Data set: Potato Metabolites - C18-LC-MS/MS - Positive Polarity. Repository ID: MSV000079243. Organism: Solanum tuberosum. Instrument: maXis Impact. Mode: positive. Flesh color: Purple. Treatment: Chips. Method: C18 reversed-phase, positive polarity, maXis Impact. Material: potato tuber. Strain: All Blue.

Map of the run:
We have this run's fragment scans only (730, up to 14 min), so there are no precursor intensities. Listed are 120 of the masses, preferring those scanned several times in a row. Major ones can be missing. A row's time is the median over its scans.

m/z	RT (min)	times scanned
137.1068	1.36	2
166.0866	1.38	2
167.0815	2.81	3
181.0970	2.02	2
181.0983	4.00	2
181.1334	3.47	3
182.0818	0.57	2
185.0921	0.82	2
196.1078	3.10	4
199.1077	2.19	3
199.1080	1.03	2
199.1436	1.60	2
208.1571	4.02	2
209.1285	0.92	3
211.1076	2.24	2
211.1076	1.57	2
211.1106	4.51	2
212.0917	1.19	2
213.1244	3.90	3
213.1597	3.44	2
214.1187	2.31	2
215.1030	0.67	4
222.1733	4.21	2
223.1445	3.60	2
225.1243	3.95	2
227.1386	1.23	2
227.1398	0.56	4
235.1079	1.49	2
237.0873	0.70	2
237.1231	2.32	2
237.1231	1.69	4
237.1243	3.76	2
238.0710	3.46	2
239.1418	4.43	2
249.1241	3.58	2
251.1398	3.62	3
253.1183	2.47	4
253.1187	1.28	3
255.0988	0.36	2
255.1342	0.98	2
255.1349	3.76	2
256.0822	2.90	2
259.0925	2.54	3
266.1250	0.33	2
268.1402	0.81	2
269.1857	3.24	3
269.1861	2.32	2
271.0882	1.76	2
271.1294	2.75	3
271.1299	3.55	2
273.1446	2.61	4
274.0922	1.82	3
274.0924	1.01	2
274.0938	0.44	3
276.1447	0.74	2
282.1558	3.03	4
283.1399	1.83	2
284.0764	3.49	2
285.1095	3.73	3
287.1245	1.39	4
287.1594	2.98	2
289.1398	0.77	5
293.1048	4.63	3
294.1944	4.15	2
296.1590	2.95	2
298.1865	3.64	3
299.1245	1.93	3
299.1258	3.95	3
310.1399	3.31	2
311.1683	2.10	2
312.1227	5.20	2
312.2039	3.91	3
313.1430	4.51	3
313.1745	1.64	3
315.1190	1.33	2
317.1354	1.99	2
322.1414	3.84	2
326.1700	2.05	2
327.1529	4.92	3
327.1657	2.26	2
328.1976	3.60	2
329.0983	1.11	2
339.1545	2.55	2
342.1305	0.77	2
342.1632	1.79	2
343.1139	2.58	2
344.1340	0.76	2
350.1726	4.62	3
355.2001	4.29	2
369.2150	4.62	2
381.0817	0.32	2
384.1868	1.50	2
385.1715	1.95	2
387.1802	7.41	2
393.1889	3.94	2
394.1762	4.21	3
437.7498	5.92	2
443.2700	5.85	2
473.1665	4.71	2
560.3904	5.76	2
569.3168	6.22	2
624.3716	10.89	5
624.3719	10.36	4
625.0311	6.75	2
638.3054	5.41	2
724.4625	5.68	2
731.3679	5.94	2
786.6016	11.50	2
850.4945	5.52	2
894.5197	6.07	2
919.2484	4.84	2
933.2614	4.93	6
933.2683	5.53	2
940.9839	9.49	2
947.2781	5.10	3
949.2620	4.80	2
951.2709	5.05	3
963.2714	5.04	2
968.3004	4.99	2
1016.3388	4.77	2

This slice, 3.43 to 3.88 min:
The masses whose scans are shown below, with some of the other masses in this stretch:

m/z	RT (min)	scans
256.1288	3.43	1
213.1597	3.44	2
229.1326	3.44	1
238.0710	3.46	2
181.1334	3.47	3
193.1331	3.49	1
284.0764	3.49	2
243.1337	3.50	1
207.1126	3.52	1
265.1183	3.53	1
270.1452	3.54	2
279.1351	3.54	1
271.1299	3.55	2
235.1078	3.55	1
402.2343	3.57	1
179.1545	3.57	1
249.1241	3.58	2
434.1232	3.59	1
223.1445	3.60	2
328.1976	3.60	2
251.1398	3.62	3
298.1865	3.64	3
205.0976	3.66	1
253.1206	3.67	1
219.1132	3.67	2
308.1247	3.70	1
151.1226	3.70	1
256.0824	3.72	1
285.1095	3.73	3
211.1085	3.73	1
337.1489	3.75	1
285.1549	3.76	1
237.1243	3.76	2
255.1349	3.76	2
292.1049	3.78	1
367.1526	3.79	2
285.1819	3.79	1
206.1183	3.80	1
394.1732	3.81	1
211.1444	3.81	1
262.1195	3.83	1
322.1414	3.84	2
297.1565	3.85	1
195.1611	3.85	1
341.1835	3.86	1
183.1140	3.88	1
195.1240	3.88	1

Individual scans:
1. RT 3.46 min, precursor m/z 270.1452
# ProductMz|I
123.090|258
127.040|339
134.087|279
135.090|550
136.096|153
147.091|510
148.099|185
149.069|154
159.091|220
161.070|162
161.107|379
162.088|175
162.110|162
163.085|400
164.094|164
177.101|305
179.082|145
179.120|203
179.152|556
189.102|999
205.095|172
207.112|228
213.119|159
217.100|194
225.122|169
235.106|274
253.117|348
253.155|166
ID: Tentative composition C12H20N3O4+. Estimated probability 0.89.
Assigned peaks:
  253.117 = C12H17N2O4+ (NH3 lost)
  235.106 = C12H15N2O3+ (H2O + NH3 lost)
  225.122 = C11H17N2O3+ (CH3NO lost)
  207.112 = C11H15N2O2+ (CH5NO2 lost)
  189.102 = C11H13N2O+
  179.082 = C9H11N2O2+ (C3H9NO2 lost)
  164.094 = C9H12N2O+•
  162.088 = C5H12N3O3+
  161.107 = C10H13N2+
  161.070 = C9H9N2O+
  159.091 = C10H11N2+
  148.099 = C9H12N2+•
  147.091 = C9H11N2+
  135.090 = C8H11N2+
  123.090 = C7H11N2+

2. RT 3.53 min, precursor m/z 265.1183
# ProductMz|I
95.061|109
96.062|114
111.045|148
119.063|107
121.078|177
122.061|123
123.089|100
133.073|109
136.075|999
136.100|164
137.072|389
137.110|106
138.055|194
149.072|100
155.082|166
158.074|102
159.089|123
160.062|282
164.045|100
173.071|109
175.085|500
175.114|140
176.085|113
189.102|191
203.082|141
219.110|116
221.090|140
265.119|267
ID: Ion C13H17N2O4+, likely [M+H]+ of C13H16N2O4; structure open. Estimated probability 0.81.
Assigned peaks:
  265.119 = C13H17N2O4+ (precursor)
  221.090 = C11H13N2O3+ (C2H4O lost)
  203.082 = C11H11N2O2+ (C2H6O2 lost)
  189.102 = C11H13N2O+ (C2H4O3 lost)
  175.085 = C10H11N2O+ (C3H6O3 lost)
  173.071 = C10H9N2O+ (C3H8O3 lost)
  160.062 = C9H8N2O+•
  155.082 = C7H11N2O2+
  138.055 = C7H8NO2+
  136.100 = C8H12N2+•
  136.075 = C8H10NO+
  122.061 = C7H8NO+
  111.045 = C6H7O2+
  95.061 = C5H7N2+

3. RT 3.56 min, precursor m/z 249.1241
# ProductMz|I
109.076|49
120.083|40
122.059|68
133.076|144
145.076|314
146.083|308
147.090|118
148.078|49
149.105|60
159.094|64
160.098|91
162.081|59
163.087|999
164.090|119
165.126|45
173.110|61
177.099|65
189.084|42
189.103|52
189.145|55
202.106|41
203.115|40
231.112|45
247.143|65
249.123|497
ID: Ion C13H17N2O3+, likely [M+H]+ of C13H16N2O3; structure open. Estimated probability 0.80.
Assigned peaks:
  249.123 = C13H17N2O3+ (precursor)
  231.112 = C13H15N2O2+ (H2O lost)
  189.103 = C11H13N2O+ (C2H4O2 lost)
  165.126 = C11H17O+ (C2N2O2 lost)
  163.087 = C9H11N2O+ (C4H6O2 lost)
  146.083 = C9H10N2+•
  145.076 = C9H9N2+
  133.076 = C8H9N2+
  122.059 = C7H8NO+
  109.076 = C6H9N2+

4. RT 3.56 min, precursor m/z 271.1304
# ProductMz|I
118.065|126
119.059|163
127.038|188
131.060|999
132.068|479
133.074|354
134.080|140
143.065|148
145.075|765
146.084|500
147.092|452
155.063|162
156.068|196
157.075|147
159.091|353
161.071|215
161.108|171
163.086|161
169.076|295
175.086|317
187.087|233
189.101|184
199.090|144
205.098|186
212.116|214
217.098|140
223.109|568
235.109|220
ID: [M+H]+ of C12H18N2O5; a weak lead is OCC(O)C=Cc1cnc(CC(O)C(O)CO)cn1 or something close to it. Estimated probability 0.51.
Ranked candidates for C12H18N2O5 [M+H]+:
  OCC(O)C=Cc1cnc(CC(O)C(O)CO)cn1 (0.13)
  something else (0.87)
Assigned peaks:
  235.109 = C12H15N2O3+ (2 H2O lost)
  223.109 = C11H15N2O3+ (CH4O2 lost)
  217.098 = C12H13N2O2+ (3 H2O lost)
  212.116 = C10H16N2O3+•
  205.098 = C11H13N2O2+
  189.101 = C11H13N2O+
  187.087 = C11H11N2O+
  175.086 = C10H11N2O+
  169.076 = C11H9N2+
  163.086 = C9H11N2O+
  161.108 = C10H13N2+
  161.071 = C9H9N2O+
  159.091 = C10H11N2+
  157.075 = C10H9N2+
  156.068 = C10H8N2+•
  147.092 = C9H11N2+
  146.084 = C9H10N2+•
  132.068 = C8H8N2+•
  131.060 = C8H7N2+
  127.038 = C6H7O3+
  119.059 = C7H7N2+
  118.065 = C8H8N+

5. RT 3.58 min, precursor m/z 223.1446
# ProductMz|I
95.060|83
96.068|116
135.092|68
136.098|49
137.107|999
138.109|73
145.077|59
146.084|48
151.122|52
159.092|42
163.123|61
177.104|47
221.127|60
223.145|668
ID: Composition C12H19N2O2+; not identified further. Estimated probability 0.98.
Assigned peaks:
  223.145 = C12H19N2O2+ (precursor)
  163.123 = C10H15N2+ (C2H4O2 lost)
  159.092 = C10H11N2+
  151.122 = C9H15N2+ (C3H4O2 lost)
  137.107 = C8H13N2+ (C4H6O2 lost)
  135.092 = C8H11N2+ (C4H8O2 lost)
  95.060 = C5H7N2+

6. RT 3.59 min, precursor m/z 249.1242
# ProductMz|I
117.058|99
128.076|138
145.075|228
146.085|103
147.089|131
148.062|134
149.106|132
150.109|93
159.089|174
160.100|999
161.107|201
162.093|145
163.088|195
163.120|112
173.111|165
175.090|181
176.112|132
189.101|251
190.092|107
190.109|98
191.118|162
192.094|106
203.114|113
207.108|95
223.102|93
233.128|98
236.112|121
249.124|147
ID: Tentative composition C13H17N2O3+. Estimated probability 0.57.
Assigned peaks:
  249.124 = C13H17N2O3+ (precursor)
  191.118 = C11H15N2O+ (C2H2O2 lost)
  189.101 = C11H13N2O+ (C2H4O2 lost)
  163.088 = C9H11N2O+ (C4H6O2 lost)
  161.107 = C10H13N2+ (C3H4O3 lost)
  160.100 = C10H12N2+•
  149.106 = C9H13N2+
  148.062 = C8H8N2O+•
  145.075 = C9H9N2+

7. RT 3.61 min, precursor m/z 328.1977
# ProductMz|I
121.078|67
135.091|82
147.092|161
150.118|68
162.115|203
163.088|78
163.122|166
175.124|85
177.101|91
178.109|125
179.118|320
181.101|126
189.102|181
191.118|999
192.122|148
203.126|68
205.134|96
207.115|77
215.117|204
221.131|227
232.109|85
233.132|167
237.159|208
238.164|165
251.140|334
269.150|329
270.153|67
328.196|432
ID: Fragments with one fitting formula: 135.091 C8H11N2+. Formula candidates: C14H26N5O4+, score 0.27. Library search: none.

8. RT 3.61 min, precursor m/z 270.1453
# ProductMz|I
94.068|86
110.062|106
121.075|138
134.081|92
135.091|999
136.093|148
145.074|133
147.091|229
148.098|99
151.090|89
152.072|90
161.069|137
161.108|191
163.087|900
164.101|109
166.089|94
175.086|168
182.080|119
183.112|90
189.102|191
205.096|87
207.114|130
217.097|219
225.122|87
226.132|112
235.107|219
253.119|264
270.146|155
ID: Ion C12H20N3O4+, likely [M+H]+ of C12H19N3O4; structure open. Estimated probability 0.84.
Assigned peaks:
  270.146 = C12H20N3O4+ (precursor)
  253.119 = C12H17N2O4+ (NH3 lost)
  235.107 = C12H15N2O3+ (H2O + NH3 lost)
  226.132 = C11H18N2O3+•
  225.122 = C11H17N2O3+ (CH3NO lost)
  217.097 = C12H13N2O2+ (2 H2O + NH3 lost)
  207.114 = C11H15N2O2+ (CH5NO2 lost)
  205.096 = C11H13N2O2+
  189.102 = C11H13N2O+
  183.112 = C9H15N2O2+ (C3H5NO2 lost)
  182.080 = C9H12NO3+ (C3H8N2O lost)
  175.086 = C10H11N2O+
  163.087 = C9H11N2O+
  161.108 = C10H13N2+
  148.098 = C6H14NO3+
  147.091 = C9H11N2+
  135.091 = C8H11N2+
  134.081 = C5H12NO3+
  121.075 = C7H9N2+

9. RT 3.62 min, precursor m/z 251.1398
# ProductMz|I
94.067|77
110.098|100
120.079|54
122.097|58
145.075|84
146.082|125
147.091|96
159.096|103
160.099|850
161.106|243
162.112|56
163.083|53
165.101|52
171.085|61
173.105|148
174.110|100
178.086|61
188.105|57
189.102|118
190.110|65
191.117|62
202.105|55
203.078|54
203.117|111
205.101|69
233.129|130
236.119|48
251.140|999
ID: Tentative composition C13H19N2O3+. Estimated probability 0.57.
Assigned peaks:
  251.140 = C13H19N2O3+ (precursor)
  233.129 = C13H17N2O2+ (H2O lost)
  203.117 = C12H15N2O+ (CH4O2 lost)
  191.117 = C11H15N2O+ (C2H4O2 lost)
  189.102 = C11H13N2O+ (C2H6O2 lost)
  178.086 = C10H12NO2+ (C3H7NO lost)
  165.101 = C9H13N2O+ (C4H6O2 lost)
  161.106 = C10H13N2+ (C3H6O3 lost)
  160.099 = C10H12N2+•
  147.091 = C9H11N2+
  146.082 = C6H12NO3+
  145.075 = C9H9N2+
  122.097 = C8H12N+
  110.098 = C7H12N+

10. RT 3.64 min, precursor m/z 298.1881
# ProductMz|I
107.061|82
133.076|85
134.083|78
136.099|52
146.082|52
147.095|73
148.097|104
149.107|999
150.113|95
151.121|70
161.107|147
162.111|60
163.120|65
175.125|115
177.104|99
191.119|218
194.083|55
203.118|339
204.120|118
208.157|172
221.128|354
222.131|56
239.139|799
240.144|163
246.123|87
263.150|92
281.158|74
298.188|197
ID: Tentative composition C13H24N5O3+. Estimated probability 0.51.
Assigned peaks:
  298.188 = C13H24N5O3+ (precursor)
  263.150 = C13H19N4O2+ (H2O + NH3 lost)
  239.139 = C12H19N2O3+ (CH5N3 lost)
  221.128 = C12H17N2O2+ (CH7N3O lost)
  208.157 = C12H20N2O+•
  203.118 = C12H15N2O+
  191.119 = C11H15N2O+
  161.107 = C10H13N2+
  149.107 = C9H13N2+
  148.097 = C6H14NO3+
  146.082 = C6H12NO3+
  133.076 = C8H9N2+
  107.061 = C6H7N2+

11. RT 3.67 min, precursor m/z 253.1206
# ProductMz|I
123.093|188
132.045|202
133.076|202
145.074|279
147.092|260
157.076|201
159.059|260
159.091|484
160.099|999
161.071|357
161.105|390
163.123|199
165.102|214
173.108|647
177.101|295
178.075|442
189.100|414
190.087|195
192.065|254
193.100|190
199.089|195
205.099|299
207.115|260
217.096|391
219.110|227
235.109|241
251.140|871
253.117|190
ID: Mass differences fit H2O to 235.109, CH2O2 to 207.115, 3 H2O to 199.089, C2H4O2 to 193.100. Fragments with one fitting formula: 163.123 C10H15N2+, 133.076 C8H9N2+, 123.093 C7H11N2+. No formula scored well. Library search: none.

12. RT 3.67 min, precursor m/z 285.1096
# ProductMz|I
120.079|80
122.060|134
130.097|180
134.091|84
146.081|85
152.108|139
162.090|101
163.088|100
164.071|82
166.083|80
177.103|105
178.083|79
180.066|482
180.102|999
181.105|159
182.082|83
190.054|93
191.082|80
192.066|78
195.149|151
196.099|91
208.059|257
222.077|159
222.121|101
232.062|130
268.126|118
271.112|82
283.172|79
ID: Fragments with one fitting formula: 152.108 C9H14NO+, 146.081 C6H12NO3+, 130.097 C5H12N3O+. No formula scored well. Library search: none.

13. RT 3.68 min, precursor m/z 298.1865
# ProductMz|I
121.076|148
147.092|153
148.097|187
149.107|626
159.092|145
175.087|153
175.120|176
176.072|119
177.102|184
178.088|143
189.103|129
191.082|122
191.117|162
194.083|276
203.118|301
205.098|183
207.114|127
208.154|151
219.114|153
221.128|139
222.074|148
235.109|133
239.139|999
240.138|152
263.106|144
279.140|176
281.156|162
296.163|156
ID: Formula candidates: C13H24N5O3+, score 0.71. If right, neutral C13H23N5O3, [M+H]+. Assuming C13H24N5O3+: fragments: 239.139 C12H19N2O3+, 221.128 C12H17N2O2+, 219.114 C12H15N2O2+, 207.114 C11H15N2O2+, 205.098 C11H13N2O2+, 203.118 C12H15N2O+, 191.117 C11H15N2O+, 191.082 C10H11N2O2+, 189.103 C11H13N2O+, 177.102 C10H13N2O+, 175.087 C10H11N2O+, 159.092 C10H11N2+, 149.107 C9H13N2+, 148.097 C6H14NO3+, 147.092 C9H11N2+, 121.076 C7H9N2+. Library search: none.

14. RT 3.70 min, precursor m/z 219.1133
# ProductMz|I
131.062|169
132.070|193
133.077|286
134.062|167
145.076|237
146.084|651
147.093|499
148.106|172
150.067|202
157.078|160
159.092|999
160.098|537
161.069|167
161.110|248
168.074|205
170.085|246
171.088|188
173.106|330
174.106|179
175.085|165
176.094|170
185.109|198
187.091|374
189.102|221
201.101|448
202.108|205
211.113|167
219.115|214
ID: Composition C12H15N2O2+; not identified further. Estimated probability 0.97.
Assigned peaks:
  219.115 = C12H15N2O2+ (precursor)
  201.101 = C12H13N2O+ (H2O lost)
  189.102 = C11H13N2O+ (CH2O lost)
  176.094 = C10H12N2O+•
  175.085 = C10H11N2O+ (C2H4O lost)
  173.106 = C11H13N2+ (CH2O2 lost)
  170.085 = C11H10N2+•
  160.098 = C10H12N2+•
  159.092 = C10H11N2+ (C2H4O2 lost)
  150.067 = C9H10O2+•
  147.093 = C9H11N2+ (C3H4O2 lost)
  146.084 = C9H10N2+•
  145.076 = C9H9N2+ (C3H6O2 lost)
  133.077 = C8H9N2+ (C4H6O2 lost)

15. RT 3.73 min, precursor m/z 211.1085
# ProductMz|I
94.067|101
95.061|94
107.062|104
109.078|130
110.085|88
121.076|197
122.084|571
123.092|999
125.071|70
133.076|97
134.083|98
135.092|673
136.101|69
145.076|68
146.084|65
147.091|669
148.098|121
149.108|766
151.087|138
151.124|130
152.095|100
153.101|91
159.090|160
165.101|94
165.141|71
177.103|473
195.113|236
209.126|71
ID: Composition C10H15N2O3+; not identified further. Estimated probability 1.00.
Assigned peaks:
  165.101 = C9H13N2O+ (CH2O2 lost)
  152.095 = C8H12N2O+•
  151.087 = C8H11N2O+ (C2H4O2 lost)
  149.108 = C9H13N2+ (CH2O3 lost)
  147.091 = C9H11N2+ (CH2O2 + H2O lost)
  145.076 = C9H9N2+
  135.092 = C8H11N2+ (C2H4O3 lost)
  133.076 = C8H9N2+ (C2H6O3 lost)
  125.071 = C6H9N2O+ (C4H6O2 lost)
  123.092 = C7H11N2+ (C3H4O3 lost)
  122.084 = C7H10N2+•
  121.076 = C7H9N2+ (C3H6O3 lost)
  95.061 = C5H7N2+

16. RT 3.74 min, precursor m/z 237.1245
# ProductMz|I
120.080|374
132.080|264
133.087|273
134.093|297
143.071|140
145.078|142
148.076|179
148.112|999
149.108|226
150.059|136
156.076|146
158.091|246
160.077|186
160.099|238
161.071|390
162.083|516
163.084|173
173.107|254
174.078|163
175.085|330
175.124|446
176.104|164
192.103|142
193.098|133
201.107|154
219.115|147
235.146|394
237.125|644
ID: Mass differences fit CH3NO to 192.103. Fragments with one fitting formula: 148.112 C10H14N+, 120.080 C8H10N+. Possible markers: 120.080 (phenylalanine immonium). No formula scored well. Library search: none.

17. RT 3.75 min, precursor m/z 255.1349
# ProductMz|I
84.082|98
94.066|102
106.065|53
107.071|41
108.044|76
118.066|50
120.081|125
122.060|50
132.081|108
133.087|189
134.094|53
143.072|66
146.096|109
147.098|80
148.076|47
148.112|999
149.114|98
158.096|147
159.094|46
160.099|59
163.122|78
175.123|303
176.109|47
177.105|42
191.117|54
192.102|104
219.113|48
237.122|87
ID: Ion C12H19N2O4+, likely [M+H]+ of C12H18N2O4; structure open. Estimated probability 0.88.
Assigned peaks:
  237.122 = C12H17N2O3+ (H2O lost)
  219.113 = C12H15N2O2+ (2 H2O lost)
  192.102 = C11H14NO2+ (CH5NO2 lost)
  191.117 = C11H15N2O+ (CH2O2 + H2O lost)
  175.123 = C11H15N2+ (CH4O4 lost)
  163.122 = C10H15N2+ (C2H4O4 lost)
  158.096 = C11H12N+
  148.112 = C10H14N+
  148.076 = C9H10NO+
  146.096 = C10H12N+
  133.087 = C6H13O3+
  132.081 = C9H10N+
  122.060 = C7H8NO+
  120.081 = C8H10N+
  118.066 = C8H8N+
  108.044 = C6H6NO+
  107.071 = C4H11O3+
  106.065 = C7H8N+
  84.082 = C5H10N+

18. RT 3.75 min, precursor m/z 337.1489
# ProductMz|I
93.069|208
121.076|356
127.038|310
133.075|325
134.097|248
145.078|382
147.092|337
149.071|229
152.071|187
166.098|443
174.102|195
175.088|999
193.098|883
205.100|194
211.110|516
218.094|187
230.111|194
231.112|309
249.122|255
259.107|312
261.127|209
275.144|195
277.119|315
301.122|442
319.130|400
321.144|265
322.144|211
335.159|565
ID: Fragments with one fitting formula: 152.071 C8H10NO2+, 134.097 C9H12N+, 121.076 C7H9N2+. No formula scored well. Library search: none.

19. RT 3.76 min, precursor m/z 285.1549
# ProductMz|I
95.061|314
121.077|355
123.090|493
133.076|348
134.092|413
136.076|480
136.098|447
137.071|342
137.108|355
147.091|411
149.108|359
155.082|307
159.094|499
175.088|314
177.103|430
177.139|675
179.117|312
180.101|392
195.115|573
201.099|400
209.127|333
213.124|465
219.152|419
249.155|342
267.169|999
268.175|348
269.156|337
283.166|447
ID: Fragments with one fitting formula: 137.108 C8H13N2+, 136.076 C8H10NO+, 133.076 C8H9N2+, 95.061 C5H7N2+. Possible markers: 136.076 (tyrosine immonium). No formula scored well. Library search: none.

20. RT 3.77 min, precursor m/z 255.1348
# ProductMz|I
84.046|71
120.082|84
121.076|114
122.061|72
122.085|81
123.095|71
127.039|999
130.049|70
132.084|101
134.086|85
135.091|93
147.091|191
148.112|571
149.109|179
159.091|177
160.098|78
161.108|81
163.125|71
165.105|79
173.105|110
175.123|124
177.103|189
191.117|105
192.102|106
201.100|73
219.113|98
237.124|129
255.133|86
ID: Ion C12H19N2O4+, likely [M+H]+ of C12H18N2O4; structure open. This scan alone may not settle the call. Estimated probability 0.89.
Assigned peaks:
  255.133 = C12H19N2O4+ (precursor)
  237.124 = C12H17N2O3+ (H2O lost)
  219.113 = C12H15N2O2+ (2 H2O lost)
  192.102 = C11H14NO2+ (CH5NO2 lost)
  191.117 = C11H15N2O+ (CH2O2 + H2O lost)
  177.103 = C10H13N2O+ (C2H6O3 lost)
  175.123 = C11H15N2+ (CH4O4 lost)
  161.108 = C10H13N2+ (C2H6O4 lost)
  160.098 = C7H14NO3+ (C5H5NO lost)
  159.091 = C10H11N2+
  148.112 = C10H14N+
  147.091 = C9H11N2+
  135.091 = C8H11N2+
  130.049 = C5H8NO3+
  127.039 = C6H7O3+
  122.061 = C7H8NO+
  121.076 = C7H9N2+
  120.082 = C8H10N+
  84.046 = C4H6NO+

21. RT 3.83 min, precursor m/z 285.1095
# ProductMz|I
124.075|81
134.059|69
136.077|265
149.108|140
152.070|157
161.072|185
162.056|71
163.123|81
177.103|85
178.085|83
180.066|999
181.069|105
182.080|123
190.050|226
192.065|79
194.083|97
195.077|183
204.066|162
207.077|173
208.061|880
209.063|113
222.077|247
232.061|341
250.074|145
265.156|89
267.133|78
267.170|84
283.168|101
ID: Mass differences fit H2O + NH3 to 250.074. No formula scored well. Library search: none.

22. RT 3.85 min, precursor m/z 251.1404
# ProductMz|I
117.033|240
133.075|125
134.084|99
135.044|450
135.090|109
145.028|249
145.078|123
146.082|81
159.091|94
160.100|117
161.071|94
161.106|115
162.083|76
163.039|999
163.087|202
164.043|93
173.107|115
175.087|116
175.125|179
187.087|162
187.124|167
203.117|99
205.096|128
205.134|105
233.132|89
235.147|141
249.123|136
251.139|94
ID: [M+H]+ of C13H18N2O3; probably Caffeoyl putrescin, NCCCCNC(=O)C=Cc1ccc(O)c(O)c1 or a near isomer. Estimated probability 0.77. Likely class: Cinnamic acids and derivatives.
Ranked candidates for C13H18N2O3 [M+H]+:
  Caffeoyl putrescin, NCCCCNC(=O)C=Cc1ccc(O)c(O)c1 (0.31)
  something else (0.69)
Assigned peaks:
  251.139 = C13H19N2O3+ (precursor)
  205.134 = C12H17N2O+ (CH2O2 lost)
  205.096 = C11H13N2O2+ (C2H6O lost)
  203.117 = C12H15N2O+ (CH4O2 lost)
  187.124 = C12H15N2+ (CH2O2 + H2O lost)
  187.087 = C11H11N2O+
  175.087 = C10H11N2O+ (C3H8O2 lost)
  173.107 = C11H13N2+ (C2H6O3 lost)
  163.087 = C9H11N2O+ (C4H8O2 lost)
  163.039 = C9H7O3+ (C4H12N2 lost)
  161.071 = C9H9N2O+ (C4H10O2 lost)
  160.100 = C10H12N2+•
  159.091 = C10H11N2+ (C3H8O3 lost)
  146.082 = C6H12NO3+
  135.044 = C8H7O2+
  133.075 = C8H9N2+
  117.033 = C8H5O+

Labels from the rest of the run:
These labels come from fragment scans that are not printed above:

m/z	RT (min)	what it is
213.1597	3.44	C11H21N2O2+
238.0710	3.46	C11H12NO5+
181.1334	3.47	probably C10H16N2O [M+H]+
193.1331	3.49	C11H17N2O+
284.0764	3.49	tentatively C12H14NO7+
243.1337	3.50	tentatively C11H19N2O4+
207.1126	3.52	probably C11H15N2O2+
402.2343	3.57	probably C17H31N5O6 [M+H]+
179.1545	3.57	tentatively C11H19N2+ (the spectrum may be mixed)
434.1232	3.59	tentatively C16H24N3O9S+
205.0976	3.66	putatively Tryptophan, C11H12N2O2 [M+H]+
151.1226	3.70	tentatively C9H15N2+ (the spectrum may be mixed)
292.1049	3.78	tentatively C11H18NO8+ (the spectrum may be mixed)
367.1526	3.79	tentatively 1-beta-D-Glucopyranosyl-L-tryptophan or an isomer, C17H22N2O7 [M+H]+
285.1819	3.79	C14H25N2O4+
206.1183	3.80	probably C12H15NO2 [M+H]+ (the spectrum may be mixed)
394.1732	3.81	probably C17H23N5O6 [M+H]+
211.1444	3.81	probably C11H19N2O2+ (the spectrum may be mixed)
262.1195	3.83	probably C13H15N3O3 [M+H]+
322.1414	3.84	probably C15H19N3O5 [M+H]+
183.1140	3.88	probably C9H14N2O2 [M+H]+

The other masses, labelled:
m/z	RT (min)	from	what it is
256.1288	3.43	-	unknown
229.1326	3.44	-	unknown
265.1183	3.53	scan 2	probably C13H16N2O4 [M+H]+
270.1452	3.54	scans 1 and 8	probably C12H19N3O4 [M+H]+
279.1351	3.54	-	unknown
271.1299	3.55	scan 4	tentatively OCC(O)C=Cc1cnc(CC(O)C(O)CO)cn1 or an isomer, C12H18N2O5 [M+H]+
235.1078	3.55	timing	probably [M+H-2H2O]+ of the molecule that gives 271.1299 (tentatively OCC(O)C=Cc1cnc(CC(O)C(O)CO)cn1 or an isomer)
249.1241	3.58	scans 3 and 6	probably C13H16N2O3 [M+H]+
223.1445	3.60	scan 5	C12H19N2O2+
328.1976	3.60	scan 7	unknown
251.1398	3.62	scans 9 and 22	likely Caffeoyl putrescin or an isomer, C13H18N2O3 [M+H]+
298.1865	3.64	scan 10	tentatively C13H24N5O3+
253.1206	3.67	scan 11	unknown
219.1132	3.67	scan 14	C12H15N2O2+
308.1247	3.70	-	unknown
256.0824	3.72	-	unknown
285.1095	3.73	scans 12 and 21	unknown
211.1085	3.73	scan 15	C10H15N2O3+
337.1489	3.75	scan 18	unknown
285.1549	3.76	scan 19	unknown
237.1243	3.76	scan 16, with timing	probably [M+H-H2O]+ of the molecule that gives 255.1349 (C12H18N2O4)
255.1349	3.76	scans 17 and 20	probably C12H18N2O4 [M+H]+
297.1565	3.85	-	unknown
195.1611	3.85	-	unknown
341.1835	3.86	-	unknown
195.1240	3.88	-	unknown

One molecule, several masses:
- At 3.55 min, 2 masses probably come from one molecule, tentatively OCC(O)C=Cc1cnc(CC(O)C(O)CO)cn1 or an isomer (C12H18N2O5): 271.1299 [M+H]+ and 235.1078 [M+H-2H2O]+.
- At 3.76 min, 2 masses probably come from one molecule, C12H18N2O4: 255.1349 [M+H]+ and 237.1243 [M+H-H2O]+.